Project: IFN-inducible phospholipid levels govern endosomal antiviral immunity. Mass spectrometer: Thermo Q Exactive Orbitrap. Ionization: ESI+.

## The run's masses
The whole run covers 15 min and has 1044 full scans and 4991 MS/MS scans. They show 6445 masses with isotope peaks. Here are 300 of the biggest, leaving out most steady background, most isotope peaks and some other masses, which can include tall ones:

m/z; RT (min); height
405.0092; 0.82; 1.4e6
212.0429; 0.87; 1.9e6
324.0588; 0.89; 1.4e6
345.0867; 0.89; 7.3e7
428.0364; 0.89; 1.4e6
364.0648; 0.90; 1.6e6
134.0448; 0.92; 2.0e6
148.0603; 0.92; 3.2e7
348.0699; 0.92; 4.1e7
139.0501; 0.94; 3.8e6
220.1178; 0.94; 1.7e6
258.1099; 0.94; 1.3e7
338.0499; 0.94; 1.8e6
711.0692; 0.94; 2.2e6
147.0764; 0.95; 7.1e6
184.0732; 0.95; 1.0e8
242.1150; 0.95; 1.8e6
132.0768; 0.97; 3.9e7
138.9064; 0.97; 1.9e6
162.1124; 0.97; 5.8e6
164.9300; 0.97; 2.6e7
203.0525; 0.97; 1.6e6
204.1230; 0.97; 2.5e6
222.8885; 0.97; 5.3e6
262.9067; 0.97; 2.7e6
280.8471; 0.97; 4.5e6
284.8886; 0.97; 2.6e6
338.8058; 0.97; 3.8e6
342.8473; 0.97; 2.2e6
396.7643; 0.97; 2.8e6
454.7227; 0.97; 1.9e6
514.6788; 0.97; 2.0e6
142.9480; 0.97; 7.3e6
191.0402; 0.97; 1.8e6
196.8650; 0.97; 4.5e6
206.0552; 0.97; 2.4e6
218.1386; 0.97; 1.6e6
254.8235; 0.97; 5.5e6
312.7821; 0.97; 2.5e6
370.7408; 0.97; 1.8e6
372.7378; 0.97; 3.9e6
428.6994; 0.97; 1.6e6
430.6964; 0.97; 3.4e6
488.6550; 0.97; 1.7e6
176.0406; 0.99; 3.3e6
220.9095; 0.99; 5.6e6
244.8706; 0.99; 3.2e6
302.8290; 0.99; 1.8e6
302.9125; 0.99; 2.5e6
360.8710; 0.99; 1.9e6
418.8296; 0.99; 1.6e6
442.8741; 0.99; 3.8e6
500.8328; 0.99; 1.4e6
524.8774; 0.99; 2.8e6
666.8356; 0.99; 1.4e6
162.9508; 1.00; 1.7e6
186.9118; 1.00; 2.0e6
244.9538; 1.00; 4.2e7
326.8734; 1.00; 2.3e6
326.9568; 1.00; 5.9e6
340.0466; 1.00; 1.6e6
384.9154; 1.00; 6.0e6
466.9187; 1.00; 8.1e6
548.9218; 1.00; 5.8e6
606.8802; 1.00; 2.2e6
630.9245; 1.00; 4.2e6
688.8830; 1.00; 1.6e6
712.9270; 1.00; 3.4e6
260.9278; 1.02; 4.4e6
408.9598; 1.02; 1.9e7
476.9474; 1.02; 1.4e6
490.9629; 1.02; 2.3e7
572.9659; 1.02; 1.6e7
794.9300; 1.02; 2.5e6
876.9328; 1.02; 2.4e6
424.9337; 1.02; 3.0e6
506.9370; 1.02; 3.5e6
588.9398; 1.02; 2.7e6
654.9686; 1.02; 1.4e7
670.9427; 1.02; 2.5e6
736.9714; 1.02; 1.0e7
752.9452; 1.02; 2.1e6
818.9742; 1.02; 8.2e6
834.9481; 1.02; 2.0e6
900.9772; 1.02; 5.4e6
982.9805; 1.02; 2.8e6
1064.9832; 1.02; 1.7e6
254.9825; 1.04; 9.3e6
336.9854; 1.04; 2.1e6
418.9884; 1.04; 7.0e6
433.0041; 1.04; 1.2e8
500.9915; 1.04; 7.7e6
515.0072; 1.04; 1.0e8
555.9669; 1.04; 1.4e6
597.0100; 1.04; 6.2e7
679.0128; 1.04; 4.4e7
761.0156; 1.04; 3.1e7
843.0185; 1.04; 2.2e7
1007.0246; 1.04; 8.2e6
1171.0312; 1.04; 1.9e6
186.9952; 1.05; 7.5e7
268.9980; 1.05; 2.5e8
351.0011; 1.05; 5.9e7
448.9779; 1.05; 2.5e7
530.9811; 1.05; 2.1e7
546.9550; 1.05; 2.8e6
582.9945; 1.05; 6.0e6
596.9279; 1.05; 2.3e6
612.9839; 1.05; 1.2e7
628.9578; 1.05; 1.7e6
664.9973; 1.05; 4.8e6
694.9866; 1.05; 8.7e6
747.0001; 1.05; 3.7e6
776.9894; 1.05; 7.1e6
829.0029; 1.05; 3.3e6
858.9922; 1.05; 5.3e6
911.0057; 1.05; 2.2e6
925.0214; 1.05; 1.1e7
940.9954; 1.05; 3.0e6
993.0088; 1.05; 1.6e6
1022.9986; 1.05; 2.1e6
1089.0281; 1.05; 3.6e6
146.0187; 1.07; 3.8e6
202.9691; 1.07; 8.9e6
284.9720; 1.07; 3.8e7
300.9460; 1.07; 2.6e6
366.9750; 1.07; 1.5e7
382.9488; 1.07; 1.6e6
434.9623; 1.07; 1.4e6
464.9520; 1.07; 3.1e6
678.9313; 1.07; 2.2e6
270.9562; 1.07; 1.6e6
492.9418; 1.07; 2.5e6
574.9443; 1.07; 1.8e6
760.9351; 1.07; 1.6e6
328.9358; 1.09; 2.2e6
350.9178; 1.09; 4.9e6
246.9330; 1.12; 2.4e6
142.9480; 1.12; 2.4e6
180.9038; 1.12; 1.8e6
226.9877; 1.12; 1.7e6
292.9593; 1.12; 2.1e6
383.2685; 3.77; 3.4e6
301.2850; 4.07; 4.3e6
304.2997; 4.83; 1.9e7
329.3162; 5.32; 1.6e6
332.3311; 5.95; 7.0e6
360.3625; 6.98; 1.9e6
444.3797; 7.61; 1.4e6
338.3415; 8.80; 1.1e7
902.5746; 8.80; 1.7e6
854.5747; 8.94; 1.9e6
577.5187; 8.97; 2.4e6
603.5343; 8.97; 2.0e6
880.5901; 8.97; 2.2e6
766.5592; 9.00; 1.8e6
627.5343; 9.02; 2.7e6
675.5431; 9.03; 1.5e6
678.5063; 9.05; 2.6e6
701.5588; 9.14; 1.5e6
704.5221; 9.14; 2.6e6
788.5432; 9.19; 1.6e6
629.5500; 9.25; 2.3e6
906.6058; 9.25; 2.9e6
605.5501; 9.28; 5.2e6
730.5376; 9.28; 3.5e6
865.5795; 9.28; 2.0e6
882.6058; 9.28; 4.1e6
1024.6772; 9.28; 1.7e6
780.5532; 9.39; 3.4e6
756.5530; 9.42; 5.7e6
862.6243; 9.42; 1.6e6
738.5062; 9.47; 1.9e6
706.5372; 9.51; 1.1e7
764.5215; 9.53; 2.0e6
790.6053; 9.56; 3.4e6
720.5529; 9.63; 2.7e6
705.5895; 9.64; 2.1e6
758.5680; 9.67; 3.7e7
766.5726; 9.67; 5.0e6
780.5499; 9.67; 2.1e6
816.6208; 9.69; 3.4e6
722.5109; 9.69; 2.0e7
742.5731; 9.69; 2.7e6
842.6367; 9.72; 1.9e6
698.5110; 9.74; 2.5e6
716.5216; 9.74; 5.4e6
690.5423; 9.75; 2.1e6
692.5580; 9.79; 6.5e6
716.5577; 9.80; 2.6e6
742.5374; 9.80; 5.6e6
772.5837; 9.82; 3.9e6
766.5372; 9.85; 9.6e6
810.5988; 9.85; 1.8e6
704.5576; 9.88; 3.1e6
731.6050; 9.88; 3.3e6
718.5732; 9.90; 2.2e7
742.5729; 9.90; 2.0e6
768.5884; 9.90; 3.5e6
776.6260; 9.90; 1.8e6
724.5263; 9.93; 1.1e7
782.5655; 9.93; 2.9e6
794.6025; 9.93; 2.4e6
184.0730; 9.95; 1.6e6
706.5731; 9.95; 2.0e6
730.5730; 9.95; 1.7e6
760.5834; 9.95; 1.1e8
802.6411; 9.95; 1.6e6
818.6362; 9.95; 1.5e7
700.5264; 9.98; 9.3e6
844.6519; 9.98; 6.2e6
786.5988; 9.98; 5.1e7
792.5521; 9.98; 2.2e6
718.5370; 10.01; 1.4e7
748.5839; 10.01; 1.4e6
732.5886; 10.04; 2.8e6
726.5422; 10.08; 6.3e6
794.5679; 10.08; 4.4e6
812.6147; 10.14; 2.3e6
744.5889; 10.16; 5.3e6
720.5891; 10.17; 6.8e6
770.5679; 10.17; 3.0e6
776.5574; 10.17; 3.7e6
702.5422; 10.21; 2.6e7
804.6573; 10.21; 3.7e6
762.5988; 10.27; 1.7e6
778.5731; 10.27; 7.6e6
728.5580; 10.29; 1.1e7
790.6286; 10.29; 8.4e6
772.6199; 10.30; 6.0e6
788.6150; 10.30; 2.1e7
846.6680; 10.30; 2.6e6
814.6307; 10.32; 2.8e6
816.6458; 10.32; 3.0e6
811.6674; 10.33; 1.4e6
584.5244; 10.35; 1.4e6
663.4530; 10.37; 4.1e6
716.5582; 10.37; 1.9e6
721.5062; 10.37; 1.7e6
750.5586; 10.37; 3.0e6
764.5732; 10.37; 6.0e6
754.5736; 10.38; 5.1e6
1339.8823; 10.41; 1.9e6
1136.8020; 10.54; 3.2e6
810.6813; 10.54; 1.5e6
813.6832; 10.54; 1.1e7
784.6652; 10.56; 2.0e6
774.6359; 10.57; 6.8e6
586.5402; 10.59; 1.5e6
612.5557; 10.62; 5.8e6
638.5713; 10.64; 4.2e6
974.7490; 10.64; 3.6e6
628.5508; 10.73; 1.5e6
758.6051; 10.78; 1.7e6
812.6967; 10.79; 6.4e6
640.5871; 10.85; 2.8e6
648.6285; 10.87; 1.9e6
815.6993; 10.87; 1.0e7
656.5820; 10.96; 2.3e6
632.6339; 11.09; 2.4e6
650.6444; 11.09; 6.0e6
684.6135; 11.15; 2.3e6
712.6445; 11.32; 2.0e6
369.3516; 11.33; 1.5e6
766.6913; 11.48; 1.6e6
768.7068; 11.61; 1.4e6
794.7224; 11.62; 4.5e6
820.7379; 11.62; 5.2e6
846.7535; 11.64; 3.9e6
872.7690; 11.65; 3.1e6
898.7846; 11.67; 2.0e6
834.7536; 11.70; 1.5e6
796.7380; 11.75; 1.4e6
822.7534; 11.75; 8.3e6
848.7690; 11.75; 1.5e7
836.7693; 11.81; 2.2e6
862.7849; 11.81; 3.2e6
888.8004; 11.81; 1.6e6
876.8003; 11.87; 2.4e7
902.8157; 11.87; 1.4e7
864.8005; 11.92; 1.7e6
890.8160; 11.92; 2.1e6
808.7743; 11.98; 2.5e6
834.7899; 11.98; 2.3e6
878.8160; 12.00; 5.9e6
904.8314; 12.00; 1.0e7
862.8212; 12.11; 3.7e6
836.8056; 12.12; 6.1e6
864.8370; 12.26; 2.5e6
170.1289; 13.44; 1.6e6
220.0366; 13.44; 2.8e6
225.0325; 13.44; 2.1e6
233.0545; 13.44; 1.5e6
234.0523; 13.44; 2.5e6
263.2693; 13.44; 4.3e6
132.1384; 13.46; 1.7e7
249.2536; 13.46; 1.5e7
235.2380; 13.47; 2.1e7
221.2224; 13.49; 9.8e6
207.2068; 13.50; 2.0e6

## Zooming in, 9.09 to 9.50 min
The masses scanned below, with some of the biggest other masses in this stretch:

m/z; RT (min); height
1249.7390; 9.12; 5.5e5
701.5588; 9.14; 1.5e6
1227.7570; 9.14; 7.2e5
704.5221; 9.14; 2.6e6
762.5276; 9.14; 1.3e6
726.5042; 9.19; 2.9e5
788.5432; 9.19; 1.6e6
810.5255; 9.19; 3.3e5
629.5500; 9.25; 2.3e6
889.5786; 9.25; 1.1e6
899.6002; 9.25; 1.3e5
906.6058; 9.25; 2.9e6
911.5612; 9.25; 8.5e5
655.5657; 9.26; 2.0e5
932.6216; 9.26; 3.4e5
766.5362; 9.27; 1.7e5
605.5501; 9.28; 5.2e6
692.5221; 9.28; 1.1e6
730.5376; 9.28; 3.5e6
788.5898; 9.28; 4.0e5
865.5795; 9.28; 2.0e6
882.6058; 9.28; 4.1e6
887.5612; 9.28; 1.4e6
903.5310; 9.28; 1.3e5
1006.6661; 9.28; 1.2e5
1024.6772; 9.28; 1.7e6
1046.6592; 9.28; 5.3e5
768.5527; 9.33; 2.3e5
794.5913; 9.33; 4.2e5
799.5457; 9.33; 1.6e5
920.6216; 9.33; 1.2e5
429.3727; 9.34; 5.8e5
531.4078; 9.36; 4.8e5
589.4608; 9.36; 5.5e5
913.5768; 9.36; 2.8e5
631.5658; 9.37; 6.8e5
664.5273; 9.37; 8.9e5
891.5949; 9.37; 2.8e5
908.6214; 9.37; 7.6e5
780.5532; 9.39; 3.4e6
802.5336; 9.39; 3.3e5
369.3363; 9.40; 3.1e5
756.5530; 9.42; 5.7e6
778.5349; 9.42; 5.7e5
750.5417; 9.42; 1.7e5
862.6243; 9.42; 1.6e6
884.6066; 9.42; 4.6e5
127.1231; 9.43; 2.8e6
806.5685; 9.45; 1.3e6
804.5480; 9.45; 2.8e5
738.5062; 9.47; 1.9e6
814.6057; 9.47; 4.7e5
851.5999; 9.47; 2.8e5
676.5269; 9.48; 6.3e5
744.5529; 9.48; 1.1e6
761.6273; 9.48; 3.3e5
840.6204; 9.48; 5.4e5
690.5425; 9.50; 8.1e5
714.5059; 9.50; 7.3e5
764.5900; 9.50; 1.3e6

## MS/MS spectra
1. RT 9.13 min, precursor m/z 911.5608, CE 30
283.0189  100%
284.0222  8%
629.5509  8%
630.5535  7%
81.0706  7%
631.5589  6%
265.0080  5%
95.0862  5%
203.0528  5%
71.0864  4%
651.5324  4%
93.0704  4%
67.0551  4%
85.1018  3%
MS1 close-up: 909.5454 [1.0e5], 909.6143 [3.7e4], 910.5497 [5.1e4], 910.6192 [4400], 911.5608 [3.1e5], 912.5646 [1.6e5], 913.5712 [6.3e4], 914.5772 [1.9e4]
The ion is C47H85NaO13P+.

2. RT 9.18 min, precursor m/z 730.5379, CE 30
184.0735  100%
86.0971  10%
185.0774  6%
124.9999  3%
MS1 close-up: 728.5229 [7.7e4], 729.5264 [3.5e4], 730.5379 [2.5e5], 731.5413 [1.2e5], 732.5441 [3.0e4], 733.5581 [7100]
Lipid: PC 32:2 (C40H76NO8P, [M+H]+).
Peak formulas, by exact mass: 184.0735 = C5H15NO4P+ | 86.0971 = C5H12N+

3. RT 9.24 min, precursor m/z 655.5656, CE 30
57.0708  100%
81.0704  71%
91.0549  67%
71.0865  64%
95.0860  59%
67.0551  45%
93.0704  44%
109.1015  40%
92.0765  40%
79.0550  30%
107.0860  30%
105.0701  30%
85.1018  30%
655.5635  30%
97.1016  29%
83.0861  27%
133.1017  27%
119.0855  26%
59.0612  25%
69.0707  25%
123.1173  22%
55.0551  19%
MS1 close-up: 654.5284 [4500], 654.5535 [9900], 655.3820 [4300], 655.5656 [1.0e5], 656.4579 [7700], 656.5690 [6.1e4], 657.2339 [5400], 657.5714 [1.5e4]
Best ion formula, uncertain: C43H75O4+.
Peak formulas, by exact mass: 655.5635 = C43H75O4+ (precursor) | 133.1017 = C10H13+ | 123.1173 = C9H15+ | 119.0855 = C9H11+ | 109.1015 = C8H13+ | 107.0860 = C8H11+ | 105.0701 = C8H9+ | 97.1016 = C7H13+ | 95.0860 = C7H11+ | 93.0704 = C7H9+ | 91.0549 = C7H7+ | 85.1018 = C6H13+ | 83.0861 = C6H11+ | 81.0704 = C6H9+ | 79.0550 = C6H7+ | 71.0865 = C5H11+ | 69.0707 = C5H9+ | 67.0551 = C5H7+ | 57.0708 = C4H9+ | 55.0551 = C4H7+

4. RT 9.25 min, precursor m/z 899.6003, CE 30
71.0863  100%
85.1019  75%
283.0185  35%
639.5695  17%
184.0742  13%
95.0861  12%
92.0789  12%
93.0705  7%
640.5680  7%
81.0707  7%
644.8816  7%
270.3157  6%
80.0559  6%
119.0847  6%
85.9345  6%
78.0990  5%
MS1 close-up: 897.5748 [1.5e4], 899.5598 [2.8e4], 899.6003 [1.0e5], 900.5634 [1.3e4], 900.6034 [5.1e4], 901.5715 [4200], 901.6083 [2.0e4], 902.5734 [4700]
Small ions: 95.0861 C7H11+, 93.0705 C7H9+, 85.1019 C6H13+, 81.0707 C6H9+, 71.0863 C5H11+.

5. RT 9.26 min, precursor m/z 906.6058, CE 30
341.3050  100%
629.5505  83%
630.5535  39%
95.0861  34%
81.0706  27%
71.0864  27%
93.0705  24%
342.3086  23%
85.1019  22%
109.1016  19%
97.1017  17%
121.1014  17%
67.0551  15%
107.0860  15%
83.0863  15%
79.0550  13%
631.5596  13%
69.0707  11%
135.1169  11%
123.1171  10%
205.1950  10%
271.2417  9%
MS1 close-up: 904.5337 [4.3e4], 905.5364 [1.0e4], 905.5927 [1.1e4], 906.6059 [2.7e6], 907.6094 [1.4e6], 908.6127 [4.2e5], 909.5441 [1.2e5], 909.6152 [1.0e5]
Appears at about the same time as scan 1, and together they fit one molecule, C47H85O13P, as [M+Na]+ there and [M+NH4]+ here. PI 38:3, C47H85O13P, [M+NH4]+; phosphatidylinositol by its class-specific fragments.
Peak formulas, by exact mass: 205.1950 = C15H25+ | 135.1169 = C10H15+ | 123.1171 = C9H15+ | 121.1014 = C9H13+ | 109.1016 = C8H13+ | 107.0860 = C8H11+ | 97.1017 = C7H13+ | 95.0861 = C7H11+ | 93.0705 = C7H9+ | 85.1019 = C6H13+ | 83.0863 = C6H11+ | 81.0706 = C6H9+ | 79.0550 = C6H7+ | 71.0864 = C5H11+ | 69.0707 = C5H9+ | 67.0551 = C5H7+

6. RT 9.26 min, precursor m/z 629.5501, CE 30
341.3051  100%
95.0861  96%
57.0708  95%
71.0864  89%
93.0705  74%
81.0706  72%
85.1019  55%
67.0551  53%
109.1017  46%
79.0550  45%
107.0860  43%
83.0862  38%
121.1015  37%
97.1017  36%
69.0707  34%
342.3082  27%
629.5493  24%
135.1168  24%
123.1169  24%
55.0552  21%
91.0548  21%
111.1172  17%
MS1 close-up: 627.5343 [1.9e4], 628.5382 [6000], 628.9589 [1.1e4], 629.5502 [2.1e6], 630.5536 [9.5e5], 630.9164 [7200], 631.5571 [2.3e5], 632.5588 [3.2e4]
Best ion formula, uncertain: C41H73O4+.
Peak formulas, by exact mass: 629.5493 = C41H73O4+ (precursor) | 135.1168 = C10H15+ | 123.1169 = C9H15+ | 121.1015 = C9H13+ | 111.1172 = C8H15+ | 109.1017 = C8H13+ | 107.0860 = C8H11+ | 97.1017 = C7H13+ | 95.0861 = C7H11+ | 93.0705 = C7H9+ | 91.0548 = C7H7+ | 85.1019 = C6H13+ | 83.0862 = C6H11+ | 81.0706 = C6H9+ | 79.0550 = C6H7+ | 71.0864 = C5H11+ | 69.0707 = C5H9+ | 67.0551 = C5H7+ | 57.0708 = C4H9+ | 55.0552 = C4H7+

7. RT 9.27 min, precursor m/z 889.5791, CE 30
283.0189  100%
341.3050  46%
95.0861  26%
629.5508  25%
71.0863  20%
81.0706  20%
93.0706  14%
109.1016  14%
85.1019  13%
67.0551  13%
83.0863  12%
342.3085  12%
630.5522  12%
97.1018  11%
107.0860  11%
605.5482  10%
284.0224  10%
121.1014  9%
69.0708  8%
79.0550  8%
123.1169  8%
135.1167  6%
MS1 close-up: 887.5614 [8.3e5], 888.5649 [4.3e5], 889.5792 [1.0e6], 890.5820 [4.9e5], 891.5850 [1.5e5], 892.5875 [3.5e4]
Elutes with scan 5, and the two masses fit one molecule, C47H85O13P, as [M+NH4]+ there and [M+H]+ here. The ion is then C47H86O13P+.
Peak formulas, by exact mass: 629.5508 = C41H73O4+ | 135.1167 = C10H15+ | 123.1169 = C9H15+ | 121.1014 = C9H13+ | 109.1016 = C8H13+ | 107.0860 = C8H11+ | 97.1018 = C7H13+ | 95.0861 = C7H11+ | 93.0706 = C7H9+ | 85.1019 = C6H13+ | 83.0863 = C6H11+ | 81.0706 = C6H9+ | 79.0550 = C6H7+ | 71.0863 = C5H11+ | 69.0708 = C5H9+ | 67.0551 = C5H7+

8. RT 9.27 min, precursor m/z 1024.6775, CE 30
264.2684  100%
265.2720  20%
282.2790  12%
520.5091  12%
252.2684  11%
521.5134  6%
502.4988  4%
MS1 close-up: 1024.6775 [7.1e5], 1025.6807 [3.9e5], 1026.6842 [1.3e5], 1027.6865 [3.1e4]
The ion is C52H98NO18+.

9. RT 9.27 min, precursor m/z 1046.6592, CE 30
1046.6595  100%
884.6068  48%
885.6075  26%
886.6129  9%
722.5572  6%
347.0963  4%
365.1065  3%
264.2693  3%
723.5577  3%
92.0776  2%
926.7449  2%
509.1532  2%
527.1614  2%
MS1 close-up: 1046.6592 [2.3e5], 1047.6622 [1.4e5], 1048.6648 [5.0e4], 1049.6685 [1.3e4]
The ion is C52H97NNaO18+.

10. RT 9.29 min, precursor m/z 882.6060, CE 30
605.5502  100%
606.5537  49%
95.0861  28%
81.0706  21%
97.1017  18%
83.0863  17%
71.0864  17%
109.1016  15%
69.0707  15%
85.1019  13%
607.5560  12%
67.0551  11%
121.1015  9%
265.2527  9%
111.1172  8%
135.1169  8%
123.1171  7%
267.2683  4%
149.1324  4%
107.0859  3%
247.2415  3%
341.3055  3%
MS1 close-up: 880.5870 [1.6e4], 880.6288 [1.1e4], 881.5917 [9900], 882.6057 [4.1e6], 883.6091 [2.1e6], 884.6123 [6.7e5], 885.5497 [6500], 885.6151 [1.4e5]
[M+NH4]+ of PI 36:1, C45H85O13P (rule-based lipid annotation). Only the total of carbons and double bonds is known.
Peak formulas, by exact mass: 265.2527 = C18H33O+ | 135.1169 = C10H15+ | 123.1171 = C9H15+ | 121.1015 = C9H13+ | 111.1172 = C8H15+ | 109.1016 = C8H13+ | 97.1017 = C7H13+ | 95.0861 = C7H11+ | 85.1019 = C6H13+ | 83.0863 = C6H11+ | 81.0706 = C6H9+ | 71.0864 = C5H11+ | 69.0707 = C5H9+ | 67.0551 = C5H7+

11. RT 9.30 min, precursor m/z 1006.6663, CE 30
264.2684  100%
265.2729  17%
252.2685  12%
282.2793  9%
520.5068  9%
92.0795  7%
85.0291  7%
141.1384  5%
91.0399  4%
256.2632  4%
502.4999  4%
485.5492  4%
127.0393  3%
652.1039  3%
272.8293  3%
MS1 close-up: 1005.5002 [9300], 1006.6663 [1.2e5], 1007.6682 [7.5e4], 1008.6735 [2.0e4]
The ion is C52H96NO17+.

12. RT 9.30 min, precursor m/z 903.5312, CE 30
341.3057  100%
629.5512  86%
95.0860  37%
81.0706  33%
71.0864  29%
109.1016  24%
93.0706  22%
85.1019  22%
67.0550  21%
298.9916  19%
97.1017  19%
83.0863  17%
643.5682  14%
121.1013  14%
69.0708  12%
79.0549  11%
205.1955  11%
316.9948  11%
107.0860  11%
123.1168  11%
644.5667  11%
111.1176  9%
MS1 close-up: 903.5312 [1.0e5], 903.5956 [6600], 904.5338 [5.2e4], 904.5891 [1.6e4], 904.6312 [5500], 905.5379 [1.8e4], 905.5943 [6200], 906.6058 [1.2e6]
Small ions: 123.1168 C9H15+, 121.1013 C9H13+, 111.1176 C8H15+, 109.1016 C8H13+, 107.0860 C8H11+, 97.1017 C7H13+, 95.0860 C7H11+, 93.0706 C7H9+, 85.1019 C6H13+, 83.0863 C6H11+, 81.0706 C6H9+, 79.0549 C6H7+, 71.0864 C5H11+, 67.0550 C5H7+.

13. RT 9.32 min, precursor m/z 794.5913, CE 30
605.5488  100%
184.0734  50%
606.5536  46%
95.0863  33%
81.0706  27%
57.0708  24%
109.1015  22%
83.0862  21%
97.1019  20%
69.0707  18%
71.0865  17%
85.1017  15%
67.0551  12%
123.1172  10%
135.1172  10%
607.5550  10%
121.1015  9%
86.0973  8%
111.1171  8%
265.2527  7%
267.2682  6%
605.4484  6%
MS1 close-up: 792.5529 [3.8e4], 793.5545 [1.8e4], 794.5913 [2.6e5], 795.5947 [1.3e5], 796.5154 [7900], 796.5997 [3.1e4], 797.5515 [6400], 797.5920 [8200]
Best ion formula, uncertain: C42H85NO10P+. Likely class: Glycerophospholipids. Another ion of the same compound would help confirm this.
Peak formulas, by exact mass: 265.2527 = C18H33O+ | 184.0734 = C5H15NO4P+ | 135.1172 = C10H15+ | 123.1172 = C9H15+ | 121.1015 = C9H13+ | 111.1171 = C8H15+ | 109.1015 = C8H13+ | 97.1019 = C7H13+ | 95.0863 = C7H11+ | 85.1017 = C6H13+ | 83.0862 = C6H11+ | 81.0706 = C6H9+ | 71.0865 = C5H11+ | 69.0707 = C5H9+ | 67.0551 = C5H7+ | 57.0708 = C4H9+

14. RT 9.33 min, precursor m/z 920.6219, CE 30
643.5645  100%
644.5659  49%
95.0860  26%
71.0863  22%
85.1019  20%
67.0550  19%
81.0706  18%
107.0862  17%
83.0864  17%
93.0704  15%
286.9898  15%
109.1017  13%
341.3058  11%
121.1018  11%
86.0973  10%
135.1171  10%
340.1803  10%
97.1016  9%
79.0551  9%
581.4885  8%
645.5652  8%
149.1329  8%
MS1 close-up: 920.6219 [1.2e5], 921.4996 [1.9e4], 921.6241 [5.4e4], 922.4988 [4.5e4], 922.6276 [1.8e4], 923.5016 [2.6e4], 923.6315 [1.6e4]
The ion is C48H91NO13P+. Likely class: Glycerophospholipids.
Peak formulas, by exact mass: 645.5652 = C45H73O2+ | 341.3058 = C21H41O3+ | 149.1329 = C11H17+ | 135.1171 = C10H15+ | 121.1018 = C9H13+ | 109.1017 = C8H13+ | 107.0862 = C8H11+ | 97.1016 = C7H13+ | 95.0860 = C7H11+ | 93.0704 = C7H9+ | 85.1019 = C6H13+ | 83.0864 = C6H11+ | 81.0706 = C6H9+ | 79.0551 = C6H7+ | 71.0863 = C5H11+ | 67.0550 = C5H7+

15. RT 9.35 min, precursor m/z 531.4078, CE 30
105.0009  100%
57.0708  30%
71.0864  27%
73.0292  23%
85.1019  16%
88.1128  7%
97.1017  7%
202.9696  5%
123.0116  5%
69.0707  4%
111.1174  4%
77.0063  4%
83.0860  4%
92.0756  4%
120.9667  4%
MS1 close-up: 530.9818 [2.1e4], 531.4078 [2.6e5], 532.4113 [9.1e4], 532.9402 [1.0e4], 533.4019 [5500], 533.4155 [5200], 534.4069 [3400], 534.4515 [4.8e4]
[M+H]+ of C30H58O5S; probably CCCCCCCCCCCCOC(=O)CCSCCC(=O)OCCCCCCC(O)CCCCC or a near isomer. Likely class: Carboxylic acids and derivatives.
Peak formulas, by exact mass: 123.0116 = C3H7O3S+ | 111.1174 = C8H15+ | 105.0009 = C3H5O2S+ | 97.1017 = C7H13+ | 85.1019 = C6H13+ | 73.0292 = C3H5O2+ | 71.0864 = C5H11+ | 69.0707 = C5H9+ | 57.0708 = C4H9+

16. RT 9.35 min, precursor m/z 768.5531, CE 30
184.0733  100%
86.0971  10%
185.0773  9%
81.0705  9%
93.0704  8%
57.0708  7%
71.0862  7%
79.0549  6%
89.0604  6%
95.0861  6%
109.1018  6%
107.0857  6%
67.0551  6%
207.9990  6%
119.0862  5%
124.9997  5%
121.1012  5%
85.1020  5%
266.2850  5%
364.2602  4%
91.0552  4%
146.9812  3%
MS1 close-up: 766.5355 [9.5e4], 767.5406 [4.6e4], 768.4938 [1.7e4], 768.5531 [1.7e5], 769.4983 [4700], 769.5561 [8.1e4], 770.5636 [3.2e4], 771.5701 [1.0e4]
Best ion formula, uncertain: C43H79NO8P+.
Peak formulas, by exact mass: 266.2850 = C18H36N+ | 184.0733 = C5H15NO4P+ | 124.9997 = C2H6O4P+ | 121.1012 = C9H13+ | 119.0862 = C9H11+ | 109.1018 = C8H13+ | 107.0857 = C8H11+ | 95.0861 = C7H11+ | 93.0704 = C7H9+ | 86.0971 = C5H12N+ | 85.1020 = C6H13+ | 81.0705 = C6H9+ | 79.0549 = C6H7+ | 71.0862 = C5H11+ | 67.0551 = C5H7+ | 57.0708 = C4H9+

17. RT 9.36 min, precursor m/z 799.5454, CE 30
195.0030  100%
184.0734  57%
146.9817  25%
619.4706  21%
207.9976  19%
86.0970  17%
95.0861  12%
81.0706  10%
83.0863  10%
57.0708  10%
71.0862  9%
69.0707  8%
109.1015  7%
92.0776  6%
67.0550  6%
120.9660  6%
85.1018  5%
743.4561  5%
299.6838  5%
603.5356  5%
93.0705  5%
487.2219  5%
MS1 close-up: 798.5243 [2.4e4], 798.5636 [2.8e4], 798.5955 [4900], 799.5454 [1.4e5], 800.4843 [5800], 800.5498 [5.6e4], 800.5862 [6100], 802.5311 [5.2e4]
Small ions: 109.1015 C8H13+, 95.0861 C7H11+, 93.0705 C7H9+, 86.0970 C5H12N+, 85.1018 C6H13+, 83.0863 C6H11+, 81.0706 C6H9+, 71.0862 C5H11+, 69.0707 C5H9+, 67.0550 C5H7+.

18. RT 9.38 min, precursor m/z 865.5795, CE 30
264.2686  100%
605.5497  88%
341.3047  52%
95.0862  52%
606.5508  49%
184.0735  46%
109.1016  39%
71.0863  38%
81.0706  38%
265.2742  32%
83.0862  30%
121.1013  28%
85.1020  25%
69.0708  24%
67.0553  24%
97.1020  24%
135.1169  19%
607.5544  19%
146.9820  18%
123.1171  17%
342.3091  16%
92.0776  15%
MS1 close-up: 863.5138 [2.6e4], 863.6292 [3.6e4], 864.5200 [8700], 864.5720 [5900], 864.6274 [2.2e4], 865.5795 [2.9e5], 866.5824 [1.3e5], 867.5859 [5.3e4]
Comes out with scan 10, and the two masses fit one molecule, C45H85O13P, as [M+NH4]+ there and [M+H]+ here. From this scan alone: Small ions: 135.1169 C10H15+, 123.1171 C9H15+, 121.1013 C9H13+, 109.1016 C8H13+, 97.1020 C7H13+, 95.0862 C7H11+, 85.1020 C6H13+, 83.0862 C6H11+, 81.0706 C6H9+, 71.0863 C5H11+.

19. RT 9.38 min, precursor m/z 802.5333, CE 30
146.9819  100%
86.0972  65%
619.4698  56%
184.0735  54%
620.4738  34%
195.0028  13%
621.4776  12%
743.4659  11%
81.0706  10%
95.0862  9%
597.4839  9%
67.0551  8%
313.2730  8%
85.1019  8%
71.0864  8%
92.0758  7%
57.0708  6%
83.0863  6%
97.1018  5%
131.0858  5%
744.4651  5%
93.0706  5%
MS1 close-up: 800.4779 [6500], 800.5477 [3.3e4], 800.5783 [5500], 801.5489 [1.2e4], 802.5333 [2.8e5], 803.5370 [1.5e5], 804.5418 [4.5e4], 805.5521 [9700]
The ion is C44H78NNaO8P+. Likely class: Glycerophospholipids.
Peak formulas, by exact mass: 743.4659 = C41H69NaO8P+ loss of C3H9N | 619.4698 = C32H69NaO7P+ | 195.0028 = C3H9NaO6P+ | 146.9819 = C2H5NaO4P+ | 131.0858 = C10H11+ | 97.1018 = C7H13+ | 95.0862 = C7H11+ | 93.0706 = C7H9+ | 86.0972 = C5H12N+ | 85.1019 = C6H13+ | 83.0863 = C6H11+ | 81.0706 = C6H9+ | 71.0864 = C5H11+ | 67.0551 = C5H7+ | 57.0708 = C4H9+

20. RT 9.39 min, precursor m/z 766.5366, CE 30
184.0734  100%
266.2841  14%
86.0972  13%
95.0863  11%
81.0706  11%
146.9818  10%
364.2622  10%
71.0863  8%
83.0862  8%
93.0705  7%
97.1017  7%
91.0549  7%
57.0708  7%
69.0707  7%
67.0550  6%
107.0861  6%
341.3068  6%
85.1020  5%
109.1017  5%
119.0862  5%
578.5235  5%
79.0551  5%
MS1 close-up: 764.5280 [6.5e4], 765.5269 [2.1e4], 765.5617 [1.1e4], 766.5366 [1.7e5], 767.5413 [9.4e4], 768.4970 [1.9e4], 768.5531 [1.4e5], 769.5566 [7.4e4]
Ion C43H77NO8P+, likely [M+H]+ of C43H76NO8P; structure open. Likely class: Glycerophospholipids.
Peak formulas, by exact mass: 364.2622 = C18H39NO4P+ | 341.3068 = C21H41O3+ | 184.0734 = C5H15NO4P+ | 119.0862 = C9H11+ | 109.1017 = C8H13+ | 107.0861 = C8H11+ | 97.1017 = C7H13+ | 95.0863 = C7H11+ | 93.0705 = C7H9+ | 91.0549 = C7H7+ | 86.0972 = C5H12N+ | 85.1020 = C6H13+ | 83.0862 = C6H11+ | 81.0706 = C6H9+ | 79.0551 = C6H7+ | 71.0863 = C5H11+ | 69.0707 = C5H9+ | 67.0550 = C5H7+ | 57.0708 = C4H9+

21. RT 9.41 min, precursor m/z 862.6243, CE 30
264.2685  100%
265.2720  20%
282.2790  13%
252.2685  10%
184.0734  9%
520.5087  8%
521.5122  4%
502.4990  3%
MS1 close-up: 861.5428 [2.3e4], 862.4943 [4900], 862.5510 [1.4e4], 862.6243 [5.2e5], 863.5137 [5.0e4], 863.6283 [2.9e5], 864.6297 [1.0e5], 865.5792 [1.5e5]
The ion is C46H88NO13+.

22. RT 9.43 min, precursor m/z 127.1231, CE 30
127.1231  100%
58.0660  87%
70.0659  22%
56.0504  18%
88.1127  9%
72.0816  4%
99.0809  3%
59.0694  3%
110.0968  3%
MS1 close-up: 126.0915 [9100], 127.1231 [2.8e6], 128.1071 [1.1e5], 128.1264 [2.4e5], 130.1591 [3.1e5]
Ion C7H15N2+, likely [M+H]+ of C7H14N2; structure open.
Peak formulas, by exact mass: 127.1231 = C7H15N2+ (precursor) | 88.1127 = C5H14N+ loss of C2HN | 72.0816 = C4H10N+ loss of C3H5N | 70.0659 = C4H8N+ loss of C3H7N | 58.0660 = C3H8N+ loss of C4H7N | 56.0504 = C3H6N+ loss of C4H9N

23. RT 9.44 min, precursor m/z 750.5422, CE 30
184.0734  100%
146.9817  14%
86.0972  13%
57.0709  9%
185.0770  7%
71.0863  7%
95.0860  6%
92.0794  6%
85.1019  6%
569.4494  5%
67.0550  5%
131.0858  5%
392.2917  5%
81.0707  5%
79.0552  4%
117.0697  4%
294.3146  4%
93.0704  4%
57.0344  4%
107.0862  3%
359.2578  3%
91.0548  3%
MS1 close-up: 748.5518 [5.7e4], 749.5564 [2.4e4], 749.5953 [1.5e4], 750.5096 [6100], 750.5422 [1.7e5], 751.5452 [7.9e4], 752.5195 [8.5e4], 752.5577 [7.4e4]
Ion C43H77NO7P+, likely [M+H]+ of C43H76NO7P; structure open. Likely class: Glycerophospholipids.
Peak formulas, by exact mass: 184.0734 = C5H15NO4P+ | 131.0858 = C10H11+ | 95.0860 = C7H11+ | 86.0972 = C5H12N+ | 85.1019 = C6H13+ | 81.0707 = C6H9+ | 71.0863 = C5H11+ | 67.0550 = C5H7+ | 57.0709 = C4H9+

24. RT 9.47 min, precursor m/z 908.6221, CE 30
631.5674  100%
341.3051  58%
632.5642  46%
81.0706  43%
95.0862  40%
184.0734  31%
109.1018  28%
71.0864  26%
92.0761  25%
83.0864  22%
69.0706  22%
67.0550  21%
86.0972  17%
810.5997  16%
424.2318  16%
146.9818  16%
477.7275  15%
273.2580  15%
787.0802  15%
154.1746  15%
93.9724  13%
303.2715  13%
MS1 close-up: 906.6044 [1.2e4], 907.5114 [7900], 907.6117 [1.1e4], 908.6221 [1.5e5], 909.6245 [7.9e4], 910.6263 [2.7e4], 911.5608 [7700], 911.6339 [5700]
Best ion formula, uncertain: C47H91NO13P+. A better scan would help confirm this.
Peak formulas, by exact mass: 632.5642 = C40H74NO4+ | 631.5674 = C41H75O4+ | 273.2580 = C20H33+ | 184.0734 = C5H15NO4P+ | 109.1018 = C8H13+ | 95.0862 = C7H11+ | 83.0864 = C6H11+ | 81.0706 = C6H9+ | 71.0864 = C5H11+ | 69.0706 = C5H9+ | 67.0550 = C5H7+

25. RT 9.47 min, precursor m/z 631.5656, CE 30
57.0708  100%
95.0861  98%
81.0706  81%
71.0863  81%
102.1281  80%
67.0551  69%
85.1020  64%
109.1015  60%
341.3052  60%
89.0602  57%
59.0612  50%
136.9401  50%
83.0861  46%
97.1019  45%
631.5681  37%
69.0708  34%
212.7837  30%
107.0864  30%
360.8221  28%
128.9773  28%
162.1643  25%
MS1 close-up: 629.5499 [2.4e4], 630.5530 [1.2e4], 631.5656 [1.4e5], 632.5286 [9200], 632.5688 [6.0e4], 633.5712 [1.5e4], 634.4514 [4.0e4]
Elutes with scan 24, whose fragments include this mass, so it may be a piece formed before the scan. Without that clue: Best ion formula, uncertain: C41H75O4+.
Peak formulas, by exact mass: 631.5681 = C41H75O4+ (precursor) | 341.3052 = C21H41O3+ | 109.1015 = C8H13+ | 107.0864 = C8H11+ | 97.1019 = C7H13+ | 95.0861 = C7H11+ | 85.1020 = C6H13+ | 83.0861 = C6H11+ | 81.0706 = C6H9+ | 71.0863 = C5H11+ | 69.0708 = C5H9+ | 67.0551 = C5H7+ | 57.0708 = C4H9+

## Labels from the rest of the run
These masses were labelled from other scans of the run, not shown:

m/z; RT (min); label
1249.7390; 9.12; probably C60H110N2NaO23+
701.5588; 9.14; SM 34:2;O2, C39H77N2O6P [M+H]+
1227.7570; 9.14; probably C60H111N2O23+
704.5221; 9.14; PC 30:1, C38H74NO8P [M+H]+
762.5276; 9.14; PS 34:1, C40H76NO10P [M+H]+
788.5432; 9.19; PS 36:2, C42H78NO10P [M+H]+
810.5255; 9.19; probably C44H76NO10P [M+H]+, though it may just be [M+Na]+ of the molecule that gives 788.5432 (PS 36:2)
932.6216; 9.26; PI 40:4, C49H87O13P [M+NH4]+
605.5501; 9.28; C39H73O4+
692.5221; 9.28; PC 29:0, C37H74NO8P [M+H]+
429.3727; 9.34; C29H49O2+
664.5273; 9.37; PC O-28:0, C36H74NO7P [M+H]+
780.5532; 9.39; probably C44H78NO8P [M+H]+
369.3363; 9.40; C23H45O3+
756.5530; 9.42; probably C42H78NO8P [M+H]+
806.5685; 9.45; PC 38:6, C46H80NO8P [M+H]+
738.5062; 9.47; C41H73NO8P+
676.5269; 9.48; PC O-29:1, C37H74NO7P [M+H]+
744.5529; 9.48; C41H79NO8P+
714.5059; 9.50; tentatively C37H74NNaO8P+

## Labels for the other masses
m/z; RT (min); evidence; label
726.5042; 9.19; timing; probably [M+Na]+ of the molecule that gives 704.5221 (PC 30:1)
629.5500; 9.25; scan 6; tentatively C41H73O4+
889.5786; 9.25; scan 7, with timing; probably [M+H]+ of the molecule that gives 906.6058 (PI 38:3)
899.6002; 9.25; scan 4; unlabelled
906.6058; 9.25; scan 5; PI 38:3, C47H85O13P [M+NH4]+
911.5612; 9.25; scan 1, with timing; probably [M+Na]+ of the molecule that gives 906.6058 (PI 38:3)
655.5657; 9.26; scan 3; tentatively C43H75O4+
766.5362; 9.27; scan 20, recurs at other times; probably C43H76NO8P [M+H]+ (perhaps background, or a peak's tail)
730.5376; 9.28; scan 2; PC 32:2, C40H76NO8P [M+H]+
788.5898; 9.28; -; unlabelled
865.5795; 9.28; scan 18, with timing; probably [M+H]+ of the molecule that gives 882.6058 (PI 36:1)
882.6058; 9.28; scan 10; PI 36:1, C45H85O13P [M+NH4]+
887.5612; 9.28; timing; probably [M+Na]+ of the molecule that gives 882.6058 (PI 36:1)
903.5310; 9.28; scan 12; unlabelled
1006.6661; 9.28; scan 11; probably C52H96NO17+
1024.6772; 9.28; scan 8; probably C52H98NO18+
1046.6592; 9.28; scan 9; probably C52H97NNaO18+
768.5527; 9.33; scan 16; tentatively C43H79NO8P+
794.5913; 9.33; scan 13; tentatively C42H85NO10P+
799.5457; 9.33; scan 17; unlabelled
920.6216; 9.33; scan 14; C48H91NO13P+
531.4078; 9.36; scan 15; likely CCCCCCCCCCCCOC(=O)CCSCCC(=O)OCCCCCCC(O)CCCCC or an isomer, C30H58O5S [M+H]+, usually a lab contaminant
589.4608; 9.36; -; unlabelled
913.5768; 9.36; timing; probably [M+Na]+ of the molecule that gives 908.6214 (tentatively C47H87O13P)
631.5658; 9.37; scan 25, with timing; C41H75O4+, probably an in-source fragment of the molecule that gives 908.6214 (tentatively C47H87O13P)
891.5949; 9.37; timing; probably [M+H]+ of the molecule that gives 908.6214 (tentatively C47H87O13P)
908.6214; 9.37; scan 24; tentatively C47H91NO13P+, which with 891.5949, 913.5768 and 631.5658 fits [M+NH4]+ of C47H87O13P
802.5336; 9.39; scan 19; C44H78NNaO8P+
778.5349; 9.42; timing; probably [M+Na]+ of the molecule that gives 756.5530 (C42H78NO8P)
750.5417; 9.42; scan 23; probably C43H76NO7P [M+H]+
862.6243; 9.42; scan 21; probably C46H88NO13+
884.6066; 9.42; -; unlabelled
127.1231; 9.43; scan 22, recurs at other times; probably C7H14N2 [M+H]+ (perhaps background, or a peak's tail)
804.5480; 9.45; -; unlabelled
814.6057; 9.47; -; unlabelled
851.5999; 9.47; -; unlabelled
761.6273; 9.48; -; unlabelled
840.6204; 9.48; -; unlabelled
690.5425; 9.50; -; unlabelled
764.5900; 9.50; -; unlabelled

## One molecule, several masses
- At 9.14 min, 2 masses probably come from one molecule, PC 30:1 (C38H74NO8P): 704.5221 [M+H]+ and 726.5042 [M+Na]+.
- At 9.25 min, 3 masses probably come from one molecule, PI 38:3 (C47H85O13P): 906.6058 [M+NH4]+, 889.5786 [M+H]+ and 911.5612 [M+Na]+.
- At 9.28 min, 3 masses probably come from one molecule, PI 36:1 (C45H85O13P): 882.6058 [M+NH4]+, 865.5795 [M+H]+ and 887.5612 [M+Na]+.
- At 9.37 min, 4 masses probably come from one molecule, C47H87O13P: 908.6214 [M+NH4]+, 891.5949 [M+H]+, 913.5768 [M+Na]+ and 631.5658 fragment.
- At 9.42 min, 2 masses probably come from one molecule, C42H78NO8P: 756.5530 [M+H]+ and 778.5349 [M+Na]+.